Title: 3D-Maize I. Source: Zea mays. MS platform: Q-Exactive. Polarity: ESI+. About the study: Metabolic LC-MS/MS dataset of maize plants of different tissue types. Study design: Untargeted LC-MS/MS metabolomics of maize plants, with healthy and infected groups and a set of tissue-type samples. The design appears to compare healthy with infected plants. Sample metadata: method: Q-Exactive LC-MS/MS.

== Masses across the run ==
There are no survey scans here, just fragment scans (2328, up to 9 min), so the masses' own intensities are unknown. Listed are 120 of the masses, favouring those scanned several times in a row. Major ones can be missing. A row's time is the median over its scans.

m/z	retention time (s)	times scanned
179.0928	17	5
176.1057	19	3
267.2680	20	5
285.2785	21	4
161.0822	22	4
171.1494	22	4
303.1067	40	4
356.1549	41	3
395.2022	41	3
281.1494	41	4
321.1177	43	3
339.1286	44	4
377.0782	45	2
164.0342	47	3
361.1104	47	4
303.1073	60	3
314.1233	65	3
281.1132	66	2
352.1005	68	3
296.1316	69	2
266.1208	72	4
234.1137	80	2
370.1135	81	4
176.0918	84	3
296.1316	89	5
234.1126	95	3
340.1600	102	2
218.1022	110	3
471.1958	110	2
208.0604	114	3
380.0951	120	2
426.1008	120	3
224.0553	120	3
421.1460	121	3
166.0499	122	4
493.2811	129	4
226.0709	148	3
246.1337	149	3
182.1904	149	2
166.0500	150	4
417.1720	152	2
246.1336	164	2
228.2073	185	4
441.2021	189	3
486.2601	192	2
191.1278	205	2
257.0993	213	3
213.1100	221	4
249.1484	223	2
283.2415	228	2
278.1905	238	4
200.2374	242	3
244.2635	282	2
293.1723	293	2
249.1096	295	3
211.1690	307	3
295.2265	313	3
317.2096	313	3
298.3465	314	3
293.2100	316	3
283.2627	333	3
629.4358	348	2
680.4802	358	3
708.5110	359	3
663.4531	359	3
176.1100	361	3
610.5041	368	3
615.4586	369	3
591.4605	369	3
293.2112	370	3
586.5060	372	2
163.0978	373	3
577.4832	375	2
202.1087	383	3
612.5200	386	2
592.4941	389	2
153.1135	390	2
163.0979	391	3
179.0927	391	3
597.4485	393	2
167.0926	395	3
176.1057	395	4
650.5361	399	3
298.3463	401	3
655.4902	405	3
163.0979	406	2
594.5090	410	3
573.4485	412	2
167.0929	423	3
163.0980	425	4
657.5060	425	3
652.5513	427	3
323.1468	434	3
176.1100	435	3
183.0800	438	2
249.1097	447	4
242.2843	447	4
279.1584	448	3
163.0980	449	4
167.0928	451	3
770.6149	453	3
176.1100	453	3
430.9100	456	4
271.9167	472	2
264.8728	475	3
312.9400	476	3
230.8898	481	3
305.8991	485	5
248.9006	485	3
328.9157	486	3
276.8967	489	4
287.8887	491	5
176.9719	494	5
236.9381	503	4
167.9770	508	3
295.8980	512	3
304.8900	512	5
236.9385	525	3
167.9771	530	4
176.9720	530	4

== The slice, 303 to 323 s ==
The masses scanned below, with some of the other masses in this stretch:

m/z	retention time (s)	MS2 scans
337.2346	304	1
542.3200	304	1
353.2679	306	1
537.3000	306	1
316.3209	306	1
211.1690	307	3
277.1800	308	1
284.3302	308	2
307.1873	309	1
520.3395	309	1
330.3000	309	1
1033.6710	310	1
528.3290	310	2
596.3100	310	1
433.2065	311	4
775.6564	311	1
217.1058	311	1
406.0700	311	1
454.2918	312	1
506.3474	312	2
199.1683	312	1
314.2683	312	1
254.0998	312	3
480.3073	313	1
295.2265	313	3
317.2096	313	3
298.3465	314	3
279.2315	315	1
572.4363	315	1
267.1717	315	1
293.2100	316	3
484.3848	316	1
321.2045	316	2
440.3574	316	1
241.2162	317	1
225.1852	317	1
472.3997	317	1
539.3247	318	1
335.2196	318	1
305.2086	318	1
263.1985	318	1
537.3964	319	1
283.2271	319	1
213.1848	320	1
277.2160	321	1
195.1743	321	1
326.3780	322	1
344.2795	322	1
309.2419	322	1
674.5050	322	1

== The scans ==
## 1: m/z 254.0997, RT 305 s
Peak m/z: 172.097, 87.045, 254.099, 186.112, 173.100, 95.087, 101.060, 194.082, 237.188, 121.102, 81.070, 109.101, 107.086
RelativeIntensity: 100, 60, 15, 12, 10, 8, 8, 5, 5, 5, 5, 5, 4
Tentatively 2-[acetyl(2-acetyloxyethyl)amino]ethyl acetate, CC(=O)OCCN(CCOC(C)=O)C(C)=O (C10H17NO5, [M+Na]+). Estimated probability 0.62.
Ranked candidates for C10H17NO5 [M+Na]+:
2-[acetyl(2-acetyloxyethyl)amino]ethyl acetate, CC(=O)OCCN(CCOC(C)=O)C(C)=O: 0.62
none of these: 0.38
Fragment ions:
81.070 = C6H9+
87.045 = C4H7O2+
101.060 = C5H9O2+
107.086 = C8H11+
109.101 = C8H13+
121.102 = C9H13+
172.097 = C8H14NO3+ loss of C2H3NaO2
186.112 = C9H16NO3+ loss of CHNaO2
194.082 = C10H12NO3+
254.099 = precursor

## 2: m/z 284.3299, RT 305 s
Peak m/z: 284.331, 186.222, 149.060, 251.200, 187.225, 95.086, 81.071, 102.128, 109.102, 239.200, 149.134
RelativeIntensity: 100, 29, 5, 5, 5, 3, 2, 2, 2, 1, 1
Best ion formula, uncertain: C19H42N+. Estimated probability 0.77. Likely class: Organonitrogen compounds.
Fragment ions:
102.128 = C6H16N+
186.222 = C12H28N+ loss of C7H14
284.331 = precursor

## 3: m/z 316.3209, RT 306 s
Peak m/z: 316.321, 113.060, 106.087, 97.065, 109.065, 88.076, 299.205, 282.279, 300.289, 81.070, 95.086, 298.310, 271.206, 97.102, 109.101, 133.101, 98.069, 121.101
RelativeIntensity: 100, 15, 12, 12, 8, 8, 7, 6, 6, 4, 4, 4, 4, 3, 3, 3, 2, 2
Best ion formula, uncertain: C19H42NO2+.

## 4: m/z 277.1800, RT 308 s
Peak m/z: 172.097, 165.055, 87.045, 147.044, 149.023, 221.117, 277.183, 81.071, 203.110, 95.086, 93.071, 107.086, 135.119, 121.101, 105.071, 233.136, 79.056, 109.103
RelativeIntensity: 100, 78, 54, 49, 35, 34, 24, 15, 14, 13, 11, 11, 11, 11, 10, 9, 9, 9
Best ion formula, uncertain: C17H25O3+. Estimated probability 0.87.
Fragment ions:
87.045 = C4H7O2+
95.086 = C7H11+
107.086 = C8H11+
121.101 = C9H13+
147.044 = C9H7O2+
149.023 = C8H5O3+
165.055 = C9H9O3+
221.117 = C13H17O3+ loss of C4H8
277.183 = precursor

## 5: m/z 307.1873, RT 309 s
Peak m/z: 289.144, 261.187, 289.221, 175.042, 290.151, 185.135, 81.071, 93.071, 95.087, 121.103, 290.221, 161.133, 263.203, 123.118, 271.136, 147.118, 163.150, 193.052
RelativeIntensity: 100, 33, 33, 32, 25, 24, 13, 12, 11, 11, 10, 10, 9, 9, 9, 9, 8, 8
Formula: undetermined. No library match.

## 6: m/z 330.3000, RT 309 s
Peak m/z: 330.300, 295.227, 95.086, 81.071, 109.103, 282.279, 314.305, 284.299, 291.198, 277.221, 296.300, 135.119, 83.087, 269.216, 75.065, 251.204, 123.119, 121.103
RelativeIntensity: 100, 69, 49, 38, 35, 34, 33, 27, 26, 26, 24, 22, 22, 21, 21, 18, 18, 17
Composition C19H40NO3+; not identified further. This scan alone may not settle the call.

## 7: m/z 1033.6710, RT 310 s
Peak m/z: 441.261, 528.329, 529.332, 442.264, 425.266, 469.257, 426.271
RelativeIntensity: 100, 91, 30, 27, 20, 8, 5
Composition C58H94N2NaO12+; not identified further.

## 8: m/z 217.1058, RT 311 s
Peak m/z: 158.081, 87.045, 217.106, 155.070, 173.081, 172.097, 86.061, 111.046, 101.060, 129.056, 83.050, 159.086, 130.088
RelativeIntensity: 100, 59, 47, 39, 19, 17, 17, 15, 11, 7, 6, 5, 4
Best ion formula, uncertain: C9H14N4NaO+. The call may need more than this one scan.

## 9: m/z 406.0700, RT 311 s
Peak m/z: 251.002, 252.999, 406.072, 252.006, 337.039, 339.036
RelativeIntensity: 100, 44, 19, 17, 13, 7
Likely Difenoconazole, CC1COC(Cn2cncn2)(c2ccc(Oc3ccc(Cl)cc3)cc2Cl)O1 (C19H17Cl2N3O3, [M+H]+). Estimated probability 0.89. Likely class: Benzene and substituted derivatives.
Ranked candidates for C19H17Cl2N3O3 [M+H]+:
Difenoconazole, CC1COC(Cn2cncn2)(c2ccc(Oc3ccc(Cl)cc3)cc2Cl)O1: 0.89
none of these: 0.11
Fragment ions:
251.002 = C13H9Cl2O+
406.072 = precursor

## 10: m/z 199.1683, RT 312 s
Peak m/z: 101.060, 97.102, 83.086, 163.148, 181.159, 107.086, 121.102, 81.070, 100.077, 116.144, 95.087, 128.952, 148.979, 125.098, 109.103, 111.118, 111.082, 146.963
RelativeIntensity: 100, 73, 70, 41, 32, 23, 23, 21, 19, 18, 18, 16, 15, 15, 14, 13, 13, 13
Ion C12H23O2+, likely [M+H]+ of C12H22O2; structure open. Estimated probability 0.79.
Fragment ions:
81.070 = C6H9+
83.086 = C6H11+
97.102 = C7H13+
101.060 = C5H9O2+ loss of C7H14
107.086 = C8H11+
121.102 = C9H13+
163.148 = C12H19+ loss of 2 H2O
181.159 = C12H21O+ loss of H2O

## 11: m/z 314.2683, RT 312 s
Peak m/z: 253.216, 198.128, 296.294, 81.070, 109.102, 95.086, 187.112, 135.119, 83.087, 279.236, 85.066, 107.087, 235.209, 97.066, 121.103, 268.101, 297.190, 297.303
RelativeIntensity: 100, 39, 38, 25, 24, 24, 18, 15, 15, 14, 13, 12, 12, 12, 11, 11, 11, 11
Best ion formula, uncertain: C18H36NO3+. The call may need more than this one scan. Some main peaks are unassigned, so the spectrum may be mixed.

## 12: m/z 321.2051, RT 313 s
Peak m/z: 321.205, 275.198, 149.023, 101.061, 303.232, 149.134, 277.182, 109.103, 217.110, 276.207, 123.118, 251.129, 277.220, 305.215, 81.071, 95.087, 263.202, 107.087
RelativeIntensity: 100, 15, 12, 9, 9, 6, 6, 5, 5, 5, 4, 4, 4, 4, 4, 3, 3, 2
Formula: undetermined. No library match.

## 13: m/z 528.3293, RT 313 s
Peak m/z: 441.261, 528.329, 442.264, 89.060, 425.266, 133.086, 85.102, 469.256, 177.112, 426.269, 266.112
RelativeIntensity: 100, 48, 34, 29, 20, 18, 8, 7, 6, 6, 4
Probably LDGTS 19:5, C29H47NO6, as [M+Na]+. Another ion of the same compound would help confirm this. Estimated probability 0.72.
Fragment ions:
85.102 = C6H13+
425.266 = C25H38NaO4+
441.261 = C25H38NaO5+ loss of C4H9NO
469.256 = C26H38NaO6+ loss of C3H9N
528.329 = precursor

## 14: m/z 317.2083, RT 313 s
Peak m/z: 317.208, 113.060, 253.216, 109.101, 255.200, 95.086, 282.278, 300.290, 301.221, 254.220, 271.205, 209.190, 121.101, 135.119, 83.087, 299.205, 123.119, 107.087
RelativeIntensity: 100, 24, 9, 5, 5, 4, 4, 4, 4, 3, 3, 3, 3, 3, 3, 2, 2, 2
Best ion formula, uncertain: C18H30NaO3+. Estimated probability 0.72.
Fragment ions:
95.086 = C7H11+
109.101 = C8H13+
113.060 = C6H9O2+
121.101 = C9H13+
209.190 = C14H25O+
253.216 = C16H29O2+ loss of C2HNaO
271.205 = C17H28NaO+ loss of CH2O2
317.208 = precursor

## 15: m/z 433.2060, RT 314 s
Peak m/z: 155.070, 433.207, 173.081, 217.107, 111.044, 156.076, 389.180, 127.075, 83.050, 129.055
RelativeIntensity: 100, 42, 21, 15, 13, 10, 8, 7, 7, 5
Tentatively 1,4,7,14,17,20-hexaoxacyclohexacosane-8,13,21,26-tetrone, O=C1CCCCC(=O)OCCOCCOC(=O)CCCCC(=O)OCCOCCO1 (C20H32O10, [M+H]+). Estimated probability 0.67. Likely class: Carboxylic acids and derivatives.
Ranked candidates for C20H32O10 [M+H]+:
1,4,7,14,17,20-hexaoxacyclohexacosane-8,13,21,26-tetrone, O=C1CCCCC(=O)OCCOCCOC(=O)CCCCC(=O)OCCOCCO1: 0.67
none of these: 0.33
Fragment ions:
83.050 = C5H7O+
111.044 = C6H7O2+
127.075 = C7H11O2+
129.055 = C6H9O3+
155.070 = C8H11O3+
173.081 = C8H13O4+
217.107 = C10H17O5+
389.180 = C18H29O9+ loss of C2H4O
433.207 = precursor

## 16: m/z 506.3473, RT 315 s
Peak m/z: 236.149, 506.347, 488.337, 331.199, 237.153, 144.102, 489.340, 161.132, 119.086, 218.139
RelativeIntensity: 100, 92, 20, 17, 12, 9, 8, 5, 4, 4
Appears at about the same time as scan 13, and the two masses fit one molecule, C29H47NO6, as [M+Na]+ there and [M+H]+ here. lyso-DGTS or lyso-DGTA betaine lipid; LDGTS 19:5; C29H47NO6; [M+H]+.
Fragment ions:
119.086 = C9H11+
144.102 = C7H14NO2+
161.132 = C12H17+
218.139 = C10H20NO4+
236.149 = C10H22NO5+
488.337 = C29H46NO5+ loss of H2O
506.347 = precursor

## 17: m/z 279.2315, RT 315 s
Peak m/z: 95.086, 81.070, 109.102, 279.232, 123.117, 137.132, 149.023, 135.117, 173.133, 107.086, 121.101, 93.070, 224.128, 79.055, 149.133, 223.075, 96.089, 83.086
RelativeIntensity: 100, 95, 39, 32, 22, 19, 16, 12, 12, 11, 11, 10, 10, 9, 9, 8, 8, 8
Probably FA 18:3, C18H30O2, as [M+H]+. Estimated probability 0.83.
Fragment ions:
79.055 = C6H7+
81.070 = C6H9+
83.086 = C6H11+
93.070 = C7H9+
95.086 = C7H11+
107.086 = C8H11+
109.102 = C8H13+
121.101 = C9H13+
123.117 = C9H15+
135.117 = C10H15+
137.132 = C10H17+
149.133 = C11H17+
279.232 = precursor

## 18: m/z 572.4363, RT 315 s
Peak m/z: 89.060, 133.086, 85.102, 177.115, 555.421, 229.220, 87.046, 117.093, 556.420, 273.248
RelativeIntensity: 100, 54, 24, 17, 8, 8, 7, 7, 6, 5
[M+NH4]+ of C28H58O10; a weak lead is CCCCCCCCCCOCCOCCOCCOCCOCCOCCOCCOCCOCCO or something close to it. Estimated probability 0.51. Likely class: Organooxygen compounds.
Fragment ions:
85.102 = C6H13+
89.060 = C4H9O2+
133.086 = C6H13O3+
177.115 = C11H15NO+•

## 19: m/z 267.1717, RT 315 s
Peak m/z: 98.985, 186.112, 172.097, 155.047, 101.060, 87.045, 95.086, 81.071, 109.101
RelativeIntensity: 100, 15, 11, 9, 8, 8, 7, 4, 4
Tentatively Tributyl phosphate, CCCCOP(=O)(OCCCC)OCCCC (C12H27O4P, [M+H]+). Estimated probability 0.62. Likely class: Organic phosphoric acids and derivatives.
Ranked candidates for C12H27O4P [M+H]+:
Tributyl phosphate, CCCCOP(=O)(OCCCC)OCCCC: 0.62
Triisobutyl phosphate, CC(C)COP(=O)(OCC(C)C)OCC(C)C: 0.04
none of these: 0.34
Fragment ions:
95.086 = C7H11+
98.985 = H4O4P+
109.101 = C8H13+
155.047 = C4H12O4P+

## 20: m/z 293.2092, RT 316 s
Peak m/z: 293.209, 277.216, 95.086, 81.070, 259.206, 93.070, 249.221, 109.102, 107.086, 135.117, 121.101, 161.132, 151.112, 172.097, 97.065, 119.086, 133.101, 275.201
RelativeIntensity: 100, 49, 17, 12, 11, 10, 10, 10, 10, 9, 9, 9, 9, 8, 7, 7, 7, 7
Neutral losses: CO2 to 249.221. Fragments with one fitting formula: 161.132 C12H17+, 133.101 C10H13+, 109.102 C8H13+, 97.065 C6H9O+, 95.086 C7H11+, 93.070 C7H9+, 81.070 C6H9+. Formula: undetermined. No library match.

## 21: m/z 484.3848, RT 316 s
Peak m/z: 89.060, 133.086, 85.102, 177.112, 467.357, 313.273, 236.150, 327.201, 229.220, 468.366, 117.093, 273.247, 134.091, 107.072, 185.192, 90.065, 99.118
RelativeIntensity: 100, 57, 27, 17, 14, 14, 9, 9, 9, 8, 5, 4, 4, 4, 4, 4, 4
[M+NH4]+ of C24H50O8; a weak lead is CCCCCCCCCCOCCOCCOCCOCCOCCOCCOCCO or something close to it. Estimated probability 0.65. Likely class: Organooxygen compounds.
Fragment ions:
85.102 = C6H13+
89.060 = C4H9O2+
133.086 = C6H13O3+
177.112 = C8H17O4+
236.150 = C10H22NO5+
327.201 = C14H31O8+

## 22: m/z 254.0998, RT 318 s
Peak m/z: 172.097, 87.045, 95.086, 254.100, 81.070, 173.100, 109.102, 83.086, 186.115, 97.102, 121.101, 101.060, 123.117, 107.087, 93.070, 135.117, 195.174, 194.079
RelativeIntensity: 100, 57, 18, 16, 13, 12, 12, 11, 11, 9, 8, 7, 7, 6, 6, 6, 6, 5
[M+Na]+ of C10H17NO5; a weak lead is 2-[acetyl(2-acetyloxyethyl)amino]ethyl acetate, CC(=O)OCCN(CCOC(C)=O)C(C)=O or something close to it. Estimated probability 0.51.
Ranked candidates for C10H17NO5 [M+Na]+:
2-[acetyl(2-acetyloxyethyl)amino]ethyl acetate, CC(=O)OCCN(CCOC(C)=O)C(C)=O: 0.38
none of these: 0.62
Fragment ions:
81.070 = C6H9+
83.086 = C6H11+
87.045 = C4H7O2+
93.070 = C7H9+
95.086 = C7H11+
97.102 = C7H13+
101.060 = C5H9O2+
109.102 = C8H13+
121.101 = C9H13+
123.117 = C9H15+
172.097 = C8H14NO3+ loss of C2H3NaO2
194.079 = C8H13NNaO3+ loss of C2H4O2
254.100 = precursor

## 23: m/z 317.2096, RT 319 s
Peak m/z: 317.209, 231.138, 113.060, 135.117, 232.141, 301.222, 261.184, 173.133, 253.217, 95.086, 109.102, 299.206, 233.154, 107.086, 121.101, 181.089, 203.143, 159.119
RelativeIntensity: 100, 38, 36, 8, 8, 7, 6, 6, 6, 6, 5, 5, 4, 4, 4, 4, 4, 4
Best ion formula, uncertain: C18H30NaO3+. This scan alone may not settle the call. Estimated probability 0.67.
Fragment ions:
95.086 = C7H11+
107.086 = C8H11+
109.102 = C8H13+
113.060 = C6H9O2+
121.101 = C9H13+
135.117 = C10H15+
173.133 = C13H17+
203.143 = C14H19O+
233.154 = C15H21O2+
253.217 = C16H29O2+ loss of C2HNaO
317.209 = precursor

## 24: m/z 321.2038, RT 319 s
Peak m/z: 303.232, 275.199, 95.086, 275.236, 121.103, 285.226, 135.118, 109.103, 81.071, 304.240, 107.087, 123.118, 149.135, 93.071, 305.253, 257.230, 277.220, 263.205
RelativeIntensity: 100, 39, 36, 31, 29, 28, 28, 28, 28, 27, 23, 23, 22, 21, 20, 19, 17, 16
Neutral losses: CH2O2 to 275.199. Fragments with one fitting formula: 135.118 C10H15+, 95.086 C7H11+. Formula: undetermined. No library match.

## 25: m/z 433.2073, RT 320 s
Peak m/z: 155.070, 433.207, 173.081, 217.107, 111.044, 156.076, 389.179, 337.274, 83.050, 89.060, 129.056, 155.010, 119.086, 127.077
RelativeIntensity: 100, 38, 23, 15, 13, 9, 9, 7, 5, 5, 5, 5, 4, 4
Tentatively 1,4,7,14,17,20-hexaoxacyclohexacosane-8,13,21,26-tetrone, O=C1CCCCC(=O)OCCOCCOC(=O)CCCCC(=O)OCCOCCO1 (C20H32O10, [M+H]+). Estimated probability 0.66.
Ranked candidates for C20H32O10 [M+H]+:
1,4,7,14,17,20-hexaoxacyclohexacosane-8,13,21,26-tetrone, O=C1CCCCC(=O)OCCOCCOC(=O)CCCCC(=O)OCCOCCO1: 0.66
none of these: 0.34
Fragment ions:
83.050 = C5H7O+
89.060 = C4H9O2+
111.044 = C6H7O2+
119.086 = C9H11+
155.070 = C8H11O3+
173.081 = C8H13O4+
217.107 = C10H17O5+
433.207 = precursor

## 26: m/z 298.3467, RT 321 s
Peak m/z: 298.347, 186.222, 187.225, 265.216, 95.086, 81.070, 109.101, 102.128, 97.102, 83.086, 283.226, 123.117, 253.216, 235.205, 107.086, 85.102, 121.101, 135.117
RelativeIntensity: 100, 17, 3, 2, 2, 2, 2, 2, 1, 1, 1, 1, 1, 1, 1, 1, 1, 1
Best ion formula, uncertain: C20H44N+. Estimated probability 0.59.
Fragment ions:
83.086 = C6H11+
85.102 = C6H13+
97.102 = C7H13+
102.128 = C6H16N+
186.222 = C12H28N+
298.347 = precursor

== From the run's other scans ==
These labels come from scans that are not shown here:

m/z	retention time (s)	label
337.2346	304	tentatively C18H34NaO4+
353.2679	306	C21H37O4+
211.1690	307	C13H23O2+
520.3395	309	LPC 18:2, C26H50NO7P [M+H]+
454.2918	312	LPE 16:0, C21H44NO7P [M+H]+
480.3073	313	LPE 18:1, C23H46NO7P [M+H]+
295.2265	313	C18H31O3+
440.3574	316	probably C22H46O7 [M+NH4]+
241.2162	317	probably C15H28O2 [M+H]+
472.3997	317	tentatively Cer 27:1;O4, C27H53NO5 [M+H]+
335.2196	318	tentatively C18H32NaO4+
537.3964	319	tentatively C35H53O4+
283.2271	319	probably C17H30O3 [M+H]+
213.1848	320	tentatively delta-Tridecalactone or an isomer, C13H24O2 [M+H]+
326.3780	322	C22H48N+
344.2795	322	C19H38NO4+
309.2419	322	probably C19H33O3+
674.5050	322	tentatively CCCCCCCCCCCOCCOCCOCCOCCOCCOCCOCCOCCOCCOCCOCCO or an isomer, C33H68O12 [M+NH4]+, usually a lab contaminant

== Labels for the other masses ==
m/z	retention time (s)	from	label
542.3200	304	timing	probably [M+Na]+ of the molecule that gives 520.3395 (LPC 18:2)
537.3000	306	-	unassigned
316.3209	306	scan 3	tentatively C19H42NO2+
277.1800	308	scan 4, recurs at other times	tentatively C17H25O3+ (perhaps background, or a peak's tail)
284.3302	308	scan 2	tentatively C19H42N+
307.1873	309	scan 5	unassigned
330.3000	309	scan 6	probably C19H40NO3+
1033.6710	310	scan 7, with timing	probably [2M+Na]+ of the molecule that gives 506.3474 (LDGTS 19:5)
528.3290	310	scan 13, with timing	probably [M+Na]+ of the molecule that gives 506.3474 (LDGTS 19:5)
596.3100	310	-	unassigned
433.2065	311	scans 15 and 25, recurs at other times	tentatively 1,4,7,14,17,20-hexaoxacyclohexacosane-8,13,21,26-tetrone, C20H32O10 [M+H]+, usually a lab contaminant (perhaps background, or a peak's tail)
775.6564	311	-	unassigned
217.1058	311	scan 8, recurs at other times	tentatively C9H14N4NaO+ (perhaps background, or a peak's tail)
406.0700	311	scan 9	likely Difenoconazole, C19H17Cl2N3O3 [M+H]+
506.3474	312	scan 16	LDGTS 19:5, C29H47NO6 [M+H]+
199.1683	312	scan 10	probably C12H22O2 [M+H]+
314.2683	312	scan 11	tentatively C18H36NO3+ (the spectrum may be mixed)
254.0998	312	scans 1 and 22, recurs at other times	tentatively 2-[acetyl(2-acetyloxyethyl)amino]ethyl acetate, C10H17NO5 [M+Na]+, usually a lab contaminant (perhaps background, or a peak's tail)
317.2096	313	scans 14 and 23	tentatively C18H30NaO3+
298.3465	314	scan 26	tentatively C20H44N+
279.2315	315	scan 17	likely FA 18:3, C18H30O2 [M+H]+
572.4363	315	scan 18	tentatively CCCCCCCCCCOCCOCCOCCOCCOCCOCCOCCOCCOCCO or an isomer, C28H58O10 [M+NH4]+, usually a lab contaminant
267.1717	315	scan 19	tentatively Tributyl phosphate, C12H27O4P [M+H]+, usually a lab contaminant
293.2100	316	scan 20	unassigned
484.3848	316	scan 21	tentatively CCCCCCCCCCOCCOCCOCCOCCOCCOCCOCCO or an isomer, C24H50O8 [M+NH4]+, usually a lab contaminant
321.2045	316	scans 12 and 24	unassigned
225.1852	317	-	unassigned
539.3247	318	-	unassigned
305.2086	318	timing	probably [M+Na]+ of the molecule that gives 283.2271 (C17H30O3)
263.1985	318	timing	probably [M+Na]+ of the molecule that gives 241.2162 (C15H28O2)
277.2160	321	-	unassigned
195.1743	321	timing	probably [M+H-H2O]+ of the molecule that gives 213.1848 (tentatively delta-Tridecalactone or an isomer)

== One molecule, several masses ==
- At 309 s, 2 masses probably come from one molecule, LPC 18:2 (C26H50NO7P): 520.3395 [M+H]+ and 542.3200 [M+Na]+.
- At 312 s, 3 masses probably come from one molecule, LDGTS 19:5 (C29H47NO6): 506.3474 [M+H]+, 528.3290 [M+Na]+ and 1033.6710 [2M+Na]+.
- At 317 s, 2 masses probably come from one molecule, C15H28O2: 241.2162 [M+H]+ and 263.1985 [M+Na]+.
- At 319 s, 2 masses probably come from one molecule, C17H30O3: 283.2271 [M+H]+ and 305.2086 [M+Na]+.
- At 320 s, 2 masses probably come from one molecule, tentatively delta-Tridecalactone or an isomer (C13H24O2): 213.1848 [M+H]+ and 195.1743 [M+H-H2O]+.